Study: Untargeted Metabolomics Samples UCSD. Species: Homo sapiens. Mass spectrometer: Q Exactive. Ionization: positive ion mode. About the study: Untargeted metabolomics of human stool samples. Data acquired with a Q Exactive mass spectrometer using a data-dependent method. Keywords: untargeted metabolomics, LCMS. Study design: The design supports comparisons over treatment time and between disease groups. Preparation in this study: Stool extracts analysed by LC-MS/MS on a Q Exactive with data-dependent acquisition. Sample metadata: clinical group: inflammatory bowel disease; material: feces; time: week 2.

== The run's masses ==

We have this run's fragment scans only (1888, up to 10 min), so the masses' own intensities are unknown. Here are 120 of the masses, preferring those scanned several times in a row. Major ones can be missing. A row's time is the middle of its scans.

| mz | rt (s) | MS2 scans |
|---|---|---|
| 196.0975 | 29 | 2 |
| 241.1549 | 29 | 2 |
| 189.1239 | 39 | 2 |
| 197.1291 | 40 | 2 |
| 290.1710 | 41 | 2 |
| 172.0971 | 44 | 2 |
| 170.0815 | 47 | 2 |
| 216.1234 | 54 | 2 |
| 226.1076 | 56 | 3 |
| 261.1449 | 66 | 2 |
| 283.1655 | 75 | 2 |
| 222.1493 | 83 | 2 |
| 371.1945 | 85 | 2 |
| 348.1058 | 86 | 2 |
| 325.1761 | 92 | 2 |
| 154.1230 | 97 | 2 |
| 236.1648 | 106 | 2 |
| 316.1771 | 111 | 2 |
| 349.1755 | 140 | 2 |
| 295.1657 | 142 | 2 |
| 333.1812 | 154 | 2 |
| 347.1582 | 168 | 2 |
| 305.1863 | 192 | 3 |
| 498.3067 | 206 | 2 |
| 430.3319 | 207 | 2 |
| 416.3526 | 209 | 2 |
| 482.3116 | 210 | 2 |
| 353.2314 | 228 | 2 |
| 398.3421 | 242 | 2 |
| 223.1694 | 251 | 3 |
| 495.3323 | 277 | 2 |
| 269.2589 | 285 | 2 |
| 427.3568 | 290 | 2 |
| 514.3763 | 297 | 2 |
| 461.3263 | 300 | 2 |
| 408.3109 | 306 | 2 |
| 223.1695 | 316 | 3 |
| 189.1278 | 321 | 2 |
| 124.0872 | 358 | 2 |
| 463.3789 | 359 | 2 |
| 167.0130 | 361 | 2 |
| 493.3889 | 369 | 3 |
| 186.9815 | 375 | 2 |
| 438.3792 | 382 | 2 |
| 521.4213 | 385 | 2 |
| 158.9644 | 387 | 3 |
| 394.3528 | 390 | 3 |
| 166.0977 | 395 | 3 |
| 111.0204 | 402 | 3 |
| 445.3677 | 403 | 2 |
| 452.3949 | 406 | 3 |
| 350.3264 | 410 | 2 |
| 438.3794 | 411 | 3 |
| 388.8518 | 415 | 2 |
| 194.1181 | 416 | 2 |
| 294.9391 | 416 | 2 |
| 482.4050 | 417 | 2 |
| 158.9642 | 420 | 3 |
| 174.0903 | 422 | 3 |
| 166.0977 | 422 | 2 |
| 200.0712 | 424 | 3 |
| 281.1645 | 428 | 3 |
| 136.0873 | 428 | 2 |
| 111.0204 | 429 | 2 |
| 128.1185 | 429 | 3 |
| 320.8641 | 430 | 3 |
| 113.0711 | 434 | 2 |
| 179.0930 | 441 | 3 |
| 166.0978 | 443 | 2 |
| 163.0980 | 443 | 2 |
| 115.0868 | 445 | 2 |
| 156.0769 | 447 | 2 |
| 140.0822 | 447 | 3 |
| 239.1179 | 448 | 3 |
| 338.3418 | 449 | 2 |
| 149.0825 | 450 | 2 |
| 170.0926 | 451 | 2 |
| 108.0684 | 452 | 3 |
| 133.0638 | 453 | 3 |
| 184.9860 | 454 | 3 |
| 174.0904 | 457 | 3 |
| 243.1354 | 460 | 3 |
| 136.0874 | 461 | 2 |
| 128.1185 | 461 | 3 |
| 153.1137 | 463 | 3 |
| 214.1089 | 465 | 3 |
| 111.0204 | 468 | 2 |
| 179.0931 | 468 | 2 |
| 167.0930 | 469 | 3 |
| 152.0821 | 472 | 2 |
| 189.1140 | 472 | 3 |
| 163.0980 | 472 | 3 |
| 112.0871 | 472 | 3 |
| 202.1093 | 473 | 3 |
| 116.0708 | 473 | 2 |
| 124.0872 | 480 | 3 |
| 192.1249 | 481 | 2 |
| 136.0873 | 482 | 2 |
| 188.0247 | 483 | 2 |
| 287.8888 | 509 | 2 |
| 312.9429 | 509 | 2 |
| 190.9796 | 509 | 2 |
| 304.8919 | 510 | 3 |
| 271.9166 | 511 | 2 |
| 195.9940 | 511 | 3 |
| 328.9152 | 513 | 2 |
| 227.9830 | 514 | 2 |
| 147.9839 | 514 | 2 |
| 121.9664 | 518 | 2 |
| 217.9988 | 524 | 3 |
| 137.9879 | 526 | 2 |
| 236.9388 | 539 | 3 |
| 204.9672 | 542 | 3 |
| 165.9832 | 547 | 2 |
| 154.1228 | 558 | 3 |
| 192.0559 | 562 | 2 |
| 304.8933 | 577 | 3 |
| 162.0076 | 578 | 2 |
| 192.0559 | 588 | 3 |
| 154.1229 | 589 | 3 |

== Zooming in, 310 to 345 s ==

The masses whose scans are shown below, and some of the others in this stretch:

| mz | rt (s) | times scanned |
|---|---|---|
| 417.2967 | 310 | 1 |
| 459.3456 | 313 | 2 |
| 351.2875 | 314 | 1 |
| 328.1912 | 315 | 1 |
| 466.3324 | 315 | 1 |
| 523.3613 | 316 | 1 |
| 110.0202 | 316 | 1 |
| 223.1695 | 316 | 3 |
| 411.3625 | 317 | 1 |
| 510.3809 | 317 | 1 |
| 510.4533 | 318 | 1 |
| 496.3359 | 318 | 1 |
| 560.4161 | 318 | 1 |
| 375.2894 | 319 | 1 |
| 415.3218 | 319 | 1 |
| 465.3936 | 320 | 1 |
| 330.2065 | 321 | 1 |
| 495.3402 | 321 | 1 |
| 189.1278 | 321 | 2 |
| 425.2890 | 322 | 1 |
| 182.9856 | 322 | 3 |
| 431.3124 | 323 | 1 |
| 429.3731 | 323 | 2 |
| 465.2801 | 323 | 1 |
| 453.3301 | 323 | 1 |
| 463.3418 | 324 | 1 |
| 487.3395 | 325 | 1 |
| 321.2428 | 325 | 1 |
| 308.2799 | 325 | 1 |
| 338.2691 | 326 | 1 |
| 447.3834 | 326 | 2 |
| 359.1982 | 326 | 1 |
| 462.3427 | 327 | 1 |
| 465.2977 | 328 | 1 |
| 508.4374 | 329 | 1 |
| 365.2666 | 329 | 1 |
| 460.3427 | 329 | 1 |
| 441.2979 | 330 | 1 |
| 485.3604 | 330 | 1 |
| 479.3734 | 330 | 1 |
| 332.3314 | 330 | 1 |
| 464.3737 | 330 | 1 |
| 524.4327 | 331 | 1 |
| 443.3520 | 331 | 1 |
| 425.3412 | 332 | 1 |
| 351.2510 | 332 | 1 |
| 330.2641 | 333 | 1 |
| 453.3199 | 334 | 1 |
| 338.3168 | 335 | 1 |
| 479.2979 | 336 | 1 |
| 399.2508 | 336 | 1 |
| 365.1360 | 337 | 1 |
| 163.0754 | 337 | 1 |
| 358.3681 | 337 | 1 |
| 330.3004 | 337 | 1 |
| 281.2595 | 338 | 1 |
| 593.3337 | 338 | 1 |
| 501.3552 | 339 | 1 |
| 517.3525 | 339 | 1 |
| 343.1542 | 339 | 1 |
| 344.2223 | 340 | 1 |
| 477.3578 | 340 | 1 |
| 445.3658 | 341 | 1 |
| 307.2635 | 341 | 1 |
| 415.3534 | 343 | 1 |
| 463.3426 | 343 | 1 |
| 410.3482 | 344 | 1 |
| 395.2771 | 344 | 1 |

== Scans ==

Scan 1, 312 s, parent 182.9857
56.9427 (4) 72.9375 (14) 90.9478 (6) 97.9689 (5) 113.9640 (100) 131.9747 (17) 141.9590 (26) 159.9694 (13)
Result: Reads as inorganic or metal-containing ion. Estimated probability 0.80.

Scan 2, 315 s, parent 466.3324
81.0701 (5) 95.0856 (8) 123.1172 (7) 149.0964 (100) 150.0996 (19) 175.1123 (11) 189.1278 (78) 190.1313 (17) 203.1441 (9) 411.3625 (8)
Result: Small ions: 149.0964 C10H13O+, 123.1172 C9H15+, 95.0856 C7H11+, 81.0701 C6H9+. Tentative formulas, best first: C30H44NO3+ 0.45. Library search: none.

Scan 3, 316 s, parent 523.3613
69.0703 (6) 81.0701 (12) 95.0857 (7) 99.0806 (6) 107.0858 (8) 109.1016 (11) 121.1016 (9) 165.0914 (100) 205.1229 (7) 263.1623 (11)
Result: Small ions: 121.1016 C9H13+, 109.1016 C8H13+, 107.0858 C8H11+, 99.0806 C6H11O+, 95.0857 C7H11+, 81.0701 C6H9+, 69.0703 C5H9+. Tentative formulas, best first: C34H51O2S+ 0.42; C28H52NaO7+ 0.13. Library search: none.

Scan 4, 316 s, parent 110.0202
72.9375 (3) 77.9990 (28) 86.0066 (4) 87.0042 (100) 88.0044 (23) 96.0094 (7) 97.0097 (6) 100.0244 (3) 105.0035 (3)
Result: Reads as inorganic or metal-containing ion. Estimated probability 0.91.

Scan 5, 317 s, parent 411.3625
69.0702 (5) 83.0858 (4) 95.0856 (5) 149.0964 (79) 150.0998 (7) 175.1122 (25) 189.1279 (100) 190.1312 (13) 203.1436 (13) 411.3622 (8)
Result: [M+H]+ of C29H46O; a weak lead is CC(C)=CCCC(C)CCCC(C)=CCCC1(C)CCc2cc(C)c(C)c(C)c2O1 or something close to it. Estimated probability 0.51. Class: Prenol lipids.
Possible structures (probability): CC(C)=CCCC(C)CCCC(C)=CCCC1(C)CCc2cc(C)c(C)c(C)c2O1 as [M+H]+: 0.09 | CC(C)=CCCC(C)CCCC(C)CCCC1(C)CCc2c(C)c(O)c(C)c(C)c2O1 as [M+H-H2O]+: 0.06 | CC(C)=CCCC(C)CCCC(C)=CCCC1(C)CCc2c(C)cc(C)c(C)c2O1 as [M+H]+ (in silico): 0.03 | other: 0.82
Peaks: 411.3622 precursor | 203.1436 C14H19O+ | 189.1279 C13H17O+ | 175.1122 C12H15O+ | 149.0964 C10H13O+ | 95.0856 C7H11+ | 83.0858 C6H11+ | 69.0702 C5H9+

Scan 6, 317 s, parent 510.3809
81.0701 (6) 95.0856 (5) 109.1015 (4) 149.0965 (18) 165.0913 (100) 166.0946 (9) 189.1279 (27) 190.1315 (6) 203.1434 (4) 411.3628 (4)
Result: Tentative composition C29H52NO6+. Estimated probability 0.66.
Peaks: 189.1279 C13H17O+ | 165.0913 C10H13O2+ | 149.0965 C10H13O+ | 95.0856 C7H11+ | 81.0701 C6H9+

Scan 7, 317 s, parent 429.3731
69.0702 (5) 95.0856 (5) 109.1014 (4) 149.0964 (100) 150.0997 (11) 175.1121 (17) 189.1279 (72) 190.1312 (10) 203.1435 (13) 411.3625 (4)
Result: The ion is C29H49O2+. Estimated probability 1.00. Class: Prenol lipids.
Peaks: 203.1435 C14H19O+ | 189.1279 C13H17O+ | 175.1121 C12H15O+ | 149.0964 C10H13O+ | 95.0856 C7H11+ | 69.0702 C5H9+

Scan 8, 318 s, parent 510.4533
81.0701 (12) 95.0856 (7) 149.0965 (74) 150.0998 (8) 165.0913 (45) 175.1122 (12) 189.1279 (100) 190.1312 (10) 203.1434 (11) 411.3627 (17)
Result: Tentative formulas, best first: C31H60NO4+ 0.69. Under C31H60NO4+: assigned product ions: 411.3627 C29H47O+, 203.1434 C14H19O+, 189.1279 C13H17O+, 175.1122 C12H15O+, 165.0913 C10H13O2+, 149.0965 C10H13O+, 95.0856 C7H11+, 81.0701 C6H9+. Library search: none.

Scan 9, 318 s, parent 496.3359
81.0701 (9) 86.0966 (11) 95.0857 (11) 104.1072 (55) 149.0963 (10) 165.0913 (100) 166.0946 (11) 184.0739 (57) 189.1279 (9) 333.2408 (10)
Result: Small ions: 149.0963 C10H13O+, 104.1072 C5H14NO+, 95.0857 C7H11+, 86.0966 C5H12N+, 81.0701 C6H9+. Formula: undetermined. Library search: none.

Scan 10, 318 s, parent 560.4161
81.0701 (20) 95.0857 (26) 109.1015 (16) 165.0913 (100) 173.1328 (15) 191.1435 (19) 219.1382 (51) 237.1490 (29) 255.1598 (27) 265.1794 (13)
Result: Tentative composition C30H58NO8+. Estimated probability 0.59.
Peaks: 265.1794 C16H25O3+ | 255.1598 C14H23O4+ | 237.1490 C14H21O3+ | 219.1382 C14H19O2+ | 191.1435 C13H19O+ | 173.1328 C13H17+ | 165.0913 C10H13O2+ | 109.1015 C8H13+ | 95.0857 C7H11+ | 81.0701 C6H9+

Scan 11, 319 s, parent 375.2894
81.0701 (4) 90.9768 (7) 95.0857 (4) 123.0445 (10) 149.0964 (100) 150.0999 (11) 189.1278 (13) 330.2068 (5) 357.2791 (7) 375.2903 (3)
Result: Likely formula C24H38O3 ([M+H]+, ion C24H39O3+). Estimated probability 0.80.
Peaks: 375.2903 precursor | 357.2791 C24H37O2+ | 189.1278 C13H17O+ | 149.0964 C10H13O+ | 123.0445 C7H7O2+

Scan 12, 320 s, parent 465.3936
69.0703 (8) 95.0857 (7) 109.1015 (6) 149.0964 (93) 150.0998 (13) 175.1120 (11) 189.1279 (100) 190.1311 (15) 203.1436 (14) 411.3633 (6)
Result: Likely formula C29H52O4 ([M+H]+, ion C29H53O4+). Estimated probability 0.75.
Peaks: 411.3633 C29H47O+ | 203.1436 C14H19O+ | 189.1279 C13H17O+ | 175.1120 C12H15O+ | 149.0964 C10H13O+ | 109.1015 C8H13+ | 95.0857 C7H11+ | 69.0703 C5H9+

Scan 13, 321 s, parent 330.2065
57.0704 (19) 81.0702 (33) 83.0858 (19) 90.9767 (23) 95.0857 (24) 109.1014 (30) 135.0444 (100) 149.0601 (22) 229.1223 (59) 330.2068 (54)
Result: Likely formula C20H27NO3 ([M+H]+, ion C20H28NO3+). Estimated probability 0.94. Class: Benzodioxoles.
Possible structures for C20H27NO3 [M+H]+ (probability): Piperamide-C9:1, O=C(CCCCCCC=Cc1ccc2c(c1)OCO2)N1CCCC1: 0.47 | CC(C)CNC(=O)C=CCCCC=CCc1ccc2c(c1)OCO2: 0.03 | other: 0.50
Peaks: 330.2068 precursor | 229.1223 C15H17O2+ | 149.0601 C9H9O2+ | 135.0444 C8H7O2+ | 109.1014 C8H13+ | 95.0857 C7H11+ | 83.0858 C6H11+ | 81.0702 C6H9+ | 57.0704 C4H9+

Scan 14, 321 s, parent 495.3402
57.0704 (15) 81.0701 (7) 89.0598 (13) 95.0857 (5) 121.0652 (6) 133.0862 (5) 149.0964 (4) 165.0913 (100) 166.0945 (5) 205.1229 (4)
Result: Small ions: 133.0862 C6H13O3+, 121.0652 C8H9O+, 95.0857 C7H11+, 89.0598 C4H9O2+, 81.0701 C6H9+, 57.0704 C4H9+. Formula: undetermined. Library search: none.

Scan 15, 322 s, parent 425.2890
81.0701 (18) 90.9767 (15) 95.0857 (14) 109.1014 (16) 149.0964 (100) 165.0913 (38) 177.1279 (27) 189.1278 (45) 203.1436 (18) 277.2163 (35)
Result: Small ions: 149.0964 C10H13O+, 109.1014 C8H13+, 95.0857 C7H11+, 81.0701 C6H9+. Tentative formulas, best first: C24H41O6+ 0.18. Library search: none. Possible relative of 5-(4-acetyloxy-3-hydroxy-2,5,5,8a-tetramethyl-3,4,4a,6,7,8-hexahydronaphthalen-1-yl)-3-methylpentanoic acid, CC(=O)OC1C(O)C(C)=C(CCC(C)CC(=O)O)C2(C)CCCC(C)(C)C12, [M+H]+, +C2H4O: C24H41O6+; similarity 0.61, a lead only.

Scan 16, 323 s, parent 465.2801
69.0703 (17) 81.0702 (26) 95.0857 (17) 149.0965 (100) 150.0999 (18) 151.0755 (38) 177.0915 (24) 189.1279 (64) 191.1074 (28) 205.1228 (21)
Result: Small ions: 149.0965 C10H13O+, 95.0857 C7H11+, 81.0702 C6H9+, 69.0703 C5H9+. Tentative formulas, best first: C21H41N2O9+ 0.13. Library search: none.

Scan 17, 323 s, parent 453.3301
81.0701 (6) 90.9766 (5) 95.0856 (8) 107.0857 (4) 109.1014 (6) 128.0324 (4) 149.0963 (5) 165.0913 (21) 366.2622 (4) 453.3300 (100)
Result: Small ions: 149.0963 C10H13O+, 109.1014 C8H13+, 107.0857 C8H11+, 95.0856 C7H11+, 81.0701 C6H9+. Formula: undetermined. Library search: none.

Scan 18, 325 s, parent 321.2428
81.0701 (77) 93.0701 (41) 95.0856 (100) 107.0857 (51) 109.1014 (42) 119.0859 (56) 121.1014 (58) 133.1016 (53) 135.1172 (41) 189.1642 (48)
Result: The ion is C20H33O3+. Estimated probability 1.00.
Peaks: 189.1642 C14H21+ | 135.1172 C10H15+ | 133.1016 C10H13+ | 121.1014 C9H13+ | 119.0859 C9H11+ | 109.1014 C8H13+ | 107.0857 C8H11+ | 95.0856 C7H11+ | 93.0701 C7H9+ | 81.0701 C6H9+

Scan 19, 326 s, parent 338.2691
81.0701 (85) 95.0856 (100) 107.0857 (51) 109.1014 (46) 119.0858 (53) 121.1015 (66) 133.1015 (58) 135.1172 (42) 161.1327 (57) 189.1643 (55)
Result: The ion is C20H36NO3+. Estimated probability 1.00.
Peaks: 189.1643 C14H21+ | 161.1327 C12H17+ | 135.1172 C10H15+ | 133.1015 C10H13+ | 121.1015 C9H13+ | 119.0858 C9H11+ | 109.1014 C8H13+ | 107.0857 C8H11+ | 95.0856 C7H11+ | 81.0701 C6H9+

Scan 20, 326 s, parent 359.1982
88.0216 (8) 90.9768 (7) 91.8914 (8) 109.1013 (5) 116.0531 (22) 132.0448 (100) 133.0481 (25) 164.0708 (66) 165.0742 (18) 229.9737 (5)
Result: The ion is C20H32KO3+. This ion alone may not settle the call. Much of the strong signal is not assigned to this ion.

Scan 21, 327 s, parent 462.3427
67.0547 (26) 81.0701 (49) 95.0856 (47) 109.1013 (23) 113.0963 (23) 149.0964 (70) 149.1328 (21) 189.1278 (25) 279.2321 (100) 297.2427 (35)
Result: Tentative formulas, best first: C24H48NO7+ 0.51. If right, neutral C24H44O7, [M+NH4]+. Under C24H48NO7+: fragment formulas: 297.2427 C18H33O3+, 189.1278 C13H17O+, 149.1328 C11H17+, 149.0964 C10H13O+, 113.0963 C7H13O+, 109.1013 C8H13+, 95.0856 C7H11+, 81.0701 C6H9+, 67.0547 C5H7+. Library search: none.

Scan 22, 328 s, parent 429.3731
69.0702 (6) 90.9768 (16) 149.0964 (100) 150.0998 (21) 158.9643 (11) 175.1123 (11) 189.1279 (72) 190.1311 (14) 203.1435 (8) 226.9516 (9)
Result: Appears at about the same time as scan 12, and the two masses fit one molecule, C29H52O4, as [M+H]+ there and [M+H-2H2O]+ here. That would make the ion C29H49O2+.
Possible structures for C29H48O2 [M+H]+ (probability): CC(C)=CCCC(C)CCCC(C)CCCC1(C)CCc2c(C)c(O)c(C)c(C)c2O1: 0.09 | Cc1cc(C)c2c(c1C)OC(C)(CCCC(C)CCCC(C)CCCC1(C)CO1)CC2 (in silico): 0.06 | Cc1cc(C)c2c(c1C)OC(C)(CCCC(C)CCCC(C)CCCC(C)C=O)CC2 (in silico): 0.04 | other: 0.81
Peaks: 203.1435 C14H19O+ | 189.1279 C13H17O+ | 175.1123 C12H15O+ | 149.0964 C10H13O+ | 69.0702 C5H9+

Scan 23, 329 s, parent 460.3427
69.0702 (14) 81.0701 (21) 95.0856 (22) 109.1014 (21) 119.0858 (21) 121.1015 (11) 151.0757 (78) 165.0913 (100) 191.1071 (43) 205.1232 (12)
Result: The ion is C28H46NO4+. Estimated probability 1.00. Class: Prenol lipids.
Peaks: 205.1232 C13H17O2+ | 191.1071 C12H15O2+ | 165.0913 C10H13O2+ | 151.0757 C9H11O2+ | 121.1015 C9H13+ | 119.0858 C9H11+ | 109.1014 C8H13+ | 95.0856 C7H11+ | 81.0701 C6H9+ | 69.0702 C5H9+

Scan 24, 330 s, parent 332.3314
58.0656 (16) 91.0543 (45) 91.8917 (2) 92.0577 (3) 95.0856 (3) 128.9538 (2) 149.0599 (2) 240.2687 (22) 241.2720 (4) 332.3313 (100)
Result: Benzyl-dimethyl-tetradecylammonium, CCCCCCCCCCCCCC[N+](C)(C)Cc1ccccc1 or a close isomer (C23H42N, [M]+). Estimated probability 0.95. Class: Benzene and substituted derivatives.
Peaks: 332.3313 precursor | 240.2687 C16H34N+ | 95.0856 C7H11+ | 91.0543 C7H7+ | 58.0656 C3H8N+

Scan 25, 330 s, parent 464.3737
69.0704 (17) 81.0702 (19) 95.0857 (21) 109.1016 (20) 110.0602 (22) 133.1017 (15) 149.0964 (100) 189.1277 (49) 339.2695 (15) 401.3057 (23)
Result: Tentative composition C28H50NO4+. Estimated probability 0.63.
Peaks: 401.3057 C26H41O3+ | 189.1277 C13H17O+ | 149.0964 C10H13O+ | 133.1017 C10H13+ | 109.1016 C8H13+ | 95.0857 C7H11+ | 81.0702 C6H9+ | 69.0704 C5H9+

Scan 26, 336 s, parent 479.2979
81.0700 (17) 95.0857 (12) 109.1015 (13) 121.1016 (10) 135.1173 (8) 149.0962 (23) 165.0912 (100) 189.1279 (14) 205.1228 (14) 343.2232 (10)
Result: Small ions: 149.0962 C10H13O+, 135.1173 C10H15+, 121.1016 C9H13+, 109.1015 C8H13+, 95.0857 C7H11+, 81.0700 C6H9+. Tentative formulas, best first: C22H43N2O9+ 0.14. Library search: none.

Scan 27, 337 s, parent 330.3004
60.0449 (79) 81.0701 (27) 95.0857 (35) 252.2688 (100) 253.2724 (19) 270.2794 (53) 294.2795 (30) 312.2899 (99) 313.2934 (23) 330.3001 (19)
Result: Likely formula C19H39NO3 ([M+H]+, ion C19H40NO3+). Estimated probability 0.97. Class: Sphingolipids.
Peaks: 330.3001 precursor | 312.2899 C19H38NO2+ | 294.2795 C19H36NO+ | 270.2794 C17H36NO+ | 252.2688 C17H34N+ | 95.0857 C7H11+ | 81.0701 C6H9+ | 60.0449 C2H6NO+

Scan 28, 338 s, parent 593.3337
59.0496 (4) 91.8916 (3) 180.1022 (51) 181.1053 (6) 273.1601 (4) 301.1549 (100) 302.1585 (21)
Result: The ion is C33H45N4O6+. Estimated probability 1.00. Class: Tetrapyrroles and derivatives.
Peaks: 301.1549 C17H21N2O3+ | 273.1601 C16H21N2O2+ | 180.1022 C10H14NO2+

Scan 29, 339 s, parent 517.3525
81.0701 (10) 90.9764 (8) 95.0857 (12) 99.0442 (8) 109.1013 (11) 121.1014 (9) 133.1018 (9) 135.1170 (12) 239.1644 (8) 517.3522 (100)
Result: The ion is C31H49O6+. Estimated probability 1.00.
Possible structures for C31H48O6 [M+H]+ (probability): Fusidic acid, CC(=O)OC1CC2(C)C(CC(O)C3C4(C)CCC(O)C(C)C4CCC32C)C1=C(CCC=C(C)C)C(=O)O: 0.17 | CC1CCC2(OC1)OC1CC3C4CCC5CC(OC(=O)CCC(=O)O)CCC5(C)C4CCC3(C)C1C2C: 0.05 | phytolaccagenic acid, COC(=O)C1(C)CCC2(C(=O)O)CCC3(C)C(=CCC4C5(C)CCC(O)C(C)(CO)C5CCC43C)C2C1: 0.04 | other: 0.74
Peaks: 517.3522 precursor | 239.1644 C14H23O3+ | 135.1170 C10H15+ | 133.1018 C10H13+ | 121.1014 C9H13+ | 109.1013 C8H13+ | 99.0442 C5H7O2+ | 95.0857 C7H11+ | 81.0701 C6H9+

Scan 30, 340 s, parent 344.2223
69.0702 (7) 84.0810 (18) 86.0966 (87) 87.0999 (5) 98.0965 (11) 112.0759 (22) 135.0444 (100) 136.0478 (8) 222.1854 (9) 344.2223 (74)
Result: Level 2: Piperolein B | C21H29NO3 | [M+H]+ | O=C(CCCCCCC=Cc1ccc2c(c1)OCO2)N1CCCCC1. (Organoheterocyclic compounds > Benzodioxoles).
Peaks: 344.2223 precursor | 222.1854 C14H24NO+ (piece *C=CCCCCCCC(=O)N1CCCCC1) | 135.0444 C8H7O2+ | 112.0759 C6H10NO+ (piece *C(=O)N1CCCCC1) | 98.0965 C6H12N+ | 86.0966 C5H12N+ (piece *N1CCCCC1) | 84.0810 C5H10N+ tetrahydropyridinium (piperidine type) | 69.0702 C5H9+

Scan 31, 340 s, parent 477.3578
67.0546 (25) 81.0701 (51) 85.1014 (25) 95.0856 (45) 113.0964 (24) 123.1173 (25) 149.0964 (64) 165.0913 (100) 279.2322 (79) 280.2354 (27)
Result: The ion is C29H49O5+. Estimated probability 0.92. Class: Prenol lipids.
Peaks: 279.2322 C18H31O2+ | 165.0913 C10H13O2+ | 149.0964 C10H13O+ | 123.1173 C9H15+ | 113.0964 C7H13O+ | 95.0856 C7H11+ | 85.1014 C6H13+ | 81.0701 C6H9+ | 67.0546 C5H7+

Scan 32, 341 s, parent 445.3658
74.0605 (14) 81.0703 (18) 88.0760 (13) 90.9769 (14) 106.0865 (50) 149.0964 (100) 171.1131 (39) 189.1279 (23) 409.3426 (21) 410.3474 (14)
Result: Small ions: 171.1131 C8H15N2O2+, 149.0964 C10H13O+, 106.0865 C4H12NO2+, 88.0760 C4H10NO+, 81.0703 C6H9+, 74.0605 C3H8NO+. Formula: undetermined. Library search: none.

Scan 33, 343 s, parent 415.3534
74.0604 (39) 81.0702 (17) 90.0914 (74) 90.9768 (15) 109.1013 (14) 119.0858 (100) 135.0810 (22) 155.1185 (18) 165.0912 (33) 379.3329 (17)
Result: Precursor loses 2 H2O to 379.3329. Tentative formulas, best first: C23H47N2O4+ 0.73. If right, neutral C23H46N2O4, [M+H]+. Under C23H47N2O4+: fragment formulas: 379.3329 C23H43N2O2+, 165.0912 C10H13O2+, 155.1185 C8H15N2O+, 135.0810 C9H11O+, 119.0858 C9H11+, 109.1013 C8H13+, 90.0914 C4H12NO+, 81.0702 C6H9+, 74.0604 C3H8NO+. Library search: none.

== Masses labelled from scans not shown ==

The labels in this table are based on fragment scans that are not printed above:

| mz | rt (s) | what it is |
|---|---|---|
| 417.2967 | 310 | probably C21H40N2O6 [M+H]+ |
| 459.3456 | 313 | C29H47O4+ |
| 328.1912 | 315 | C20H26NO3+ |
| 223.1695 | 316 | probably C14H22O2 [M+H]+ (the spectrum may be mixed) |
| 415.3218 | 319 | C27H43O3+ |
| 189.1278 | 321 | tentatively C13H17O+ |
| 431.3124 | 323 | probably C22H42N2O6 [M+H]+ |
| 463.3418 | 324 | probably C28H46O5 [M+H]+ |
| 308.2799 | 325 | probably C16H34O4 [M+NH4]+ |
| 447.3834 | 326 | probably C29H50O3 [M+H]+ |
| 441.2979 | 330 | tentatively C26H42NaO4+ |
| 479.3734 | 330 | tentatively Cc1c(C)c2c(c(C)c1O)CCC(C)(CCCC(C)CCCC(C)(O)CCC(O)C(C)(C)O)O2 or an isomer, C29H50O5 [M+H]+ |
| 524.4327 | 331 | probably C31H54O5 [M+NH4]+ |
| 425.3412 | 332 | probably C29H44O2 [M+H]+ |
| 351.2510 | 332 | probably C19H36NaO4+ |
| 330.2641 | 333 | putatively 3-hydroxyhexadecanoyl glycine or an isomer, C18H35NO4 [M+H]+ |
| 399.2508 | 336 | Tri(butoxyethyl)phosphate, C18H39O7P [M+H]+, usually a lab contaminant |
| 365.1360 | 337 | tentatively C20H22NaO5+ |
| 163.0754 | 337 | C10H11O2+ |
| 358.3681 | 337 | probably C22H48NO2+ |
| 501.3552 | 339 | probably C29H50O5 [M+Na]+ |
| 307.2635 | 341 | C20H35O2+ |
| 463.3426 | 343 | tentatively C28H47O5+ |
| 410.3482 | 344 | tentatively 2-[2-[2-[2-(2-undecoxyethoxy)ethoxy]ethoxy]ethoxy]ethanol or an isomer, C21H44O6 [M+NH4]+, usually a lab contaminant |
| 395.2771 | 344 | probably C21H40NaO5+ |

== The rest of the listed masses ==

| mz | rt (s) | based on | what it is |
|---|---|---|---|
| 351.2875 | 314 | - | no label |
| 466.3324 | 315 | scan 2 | no label |
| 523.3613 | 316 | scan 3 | no label |
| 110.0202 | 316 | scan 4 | probably an inorganic or metal-containing ion |
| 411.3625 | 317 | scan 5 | tentatively CC(C)=CCCC(C)CCCC(C)=CCCC1(C)CCc2cc(C)c(C)c(C)c2O1 or an isomer, C29H46O [M+H]+ |
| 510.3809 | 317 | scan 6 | tentatively C29H52NO6+ |
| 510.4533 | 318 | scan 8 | no label |
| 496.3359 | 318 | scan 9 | no label |
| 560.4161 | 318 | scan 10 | tentatively C30H58NO8+ |
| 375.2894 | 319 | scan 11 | probably C24H38O3 [M+H]+ |
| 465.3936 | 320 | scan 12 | probably C29H52O4 [M+H]+ |
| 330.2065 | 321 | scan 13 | probably C20H27NO3 [M+H]+ |
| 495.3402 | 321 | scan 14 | no label |
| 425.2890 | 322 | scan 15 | no label |
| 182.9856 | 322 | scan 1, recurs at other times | probably an inorganic or metal-containing ion (perhaps background, or a peak's tail) |
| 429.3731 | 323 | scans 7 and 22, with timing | probably [M+H-2H2O]+ of the molecule that gives 465.3936 (C29H52O4) |
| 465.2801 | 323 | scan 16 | no label |
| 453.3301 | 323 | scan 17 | no label |
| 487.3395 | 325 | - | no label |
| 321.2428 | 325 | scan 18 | C20H33O3+ |
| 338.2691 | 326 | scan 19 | C20H36NO3+ |
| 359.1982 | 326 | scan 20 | probably C20H32KO3+ (the spectrum may be mixed) |
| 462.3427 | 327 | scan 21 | no label |
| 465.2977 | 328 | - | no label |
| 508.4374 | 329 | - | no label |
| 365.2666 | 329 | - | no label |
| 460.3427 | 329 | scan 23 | C28H46NO4+ |
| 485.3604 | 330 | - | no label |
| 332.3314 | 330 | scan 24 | Benzyl-dimethyl-tetradecylammonium or an isomer, C23H42N [M]+, usually a lab contaminant |
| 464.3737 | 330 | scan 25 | tentatively C28H50NO4+ |
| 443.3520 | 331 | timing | probably [M+H-2H2O]+ of the molecule that gives 479.3734 (C29H50O5) |
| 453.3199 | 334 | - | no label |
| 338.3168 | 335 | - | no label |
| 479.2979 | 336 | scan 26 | no label |
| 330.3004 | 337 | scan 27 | probably C19H39NO3 [M+H]+ |
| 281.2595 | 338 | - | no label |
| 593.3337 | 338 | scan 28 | C33H45N4O6+ |
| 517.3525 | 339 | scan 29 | C31H49O6+ |
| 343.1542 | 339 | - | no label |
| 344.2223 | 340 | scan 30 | putatively Piperolein B, C21H29NO3 [M+H]+ |
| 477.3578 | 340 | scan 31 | C29H49O5+ |
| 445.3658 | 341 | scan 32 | no label |
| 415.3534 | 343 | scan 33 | no label |

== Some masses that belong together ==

- At 320 s, 2 masses probably come from one molecule, C29H52O4: 465.3936 [M+H]+ and 429.3731 [M+H-2H2O]+.
- At 330 s, 2 masses probably come from one molecule, tentatively Cc1c(C)c2c(c(C)c1O)CCC(C)(CCCC(C)CCCC(C)(O)CCC(O)C(C)(C)O)O2 or an isomer (C29H50O5): 479.3734 [M+H]+ and 443.3520 [M+H-2H2O]+.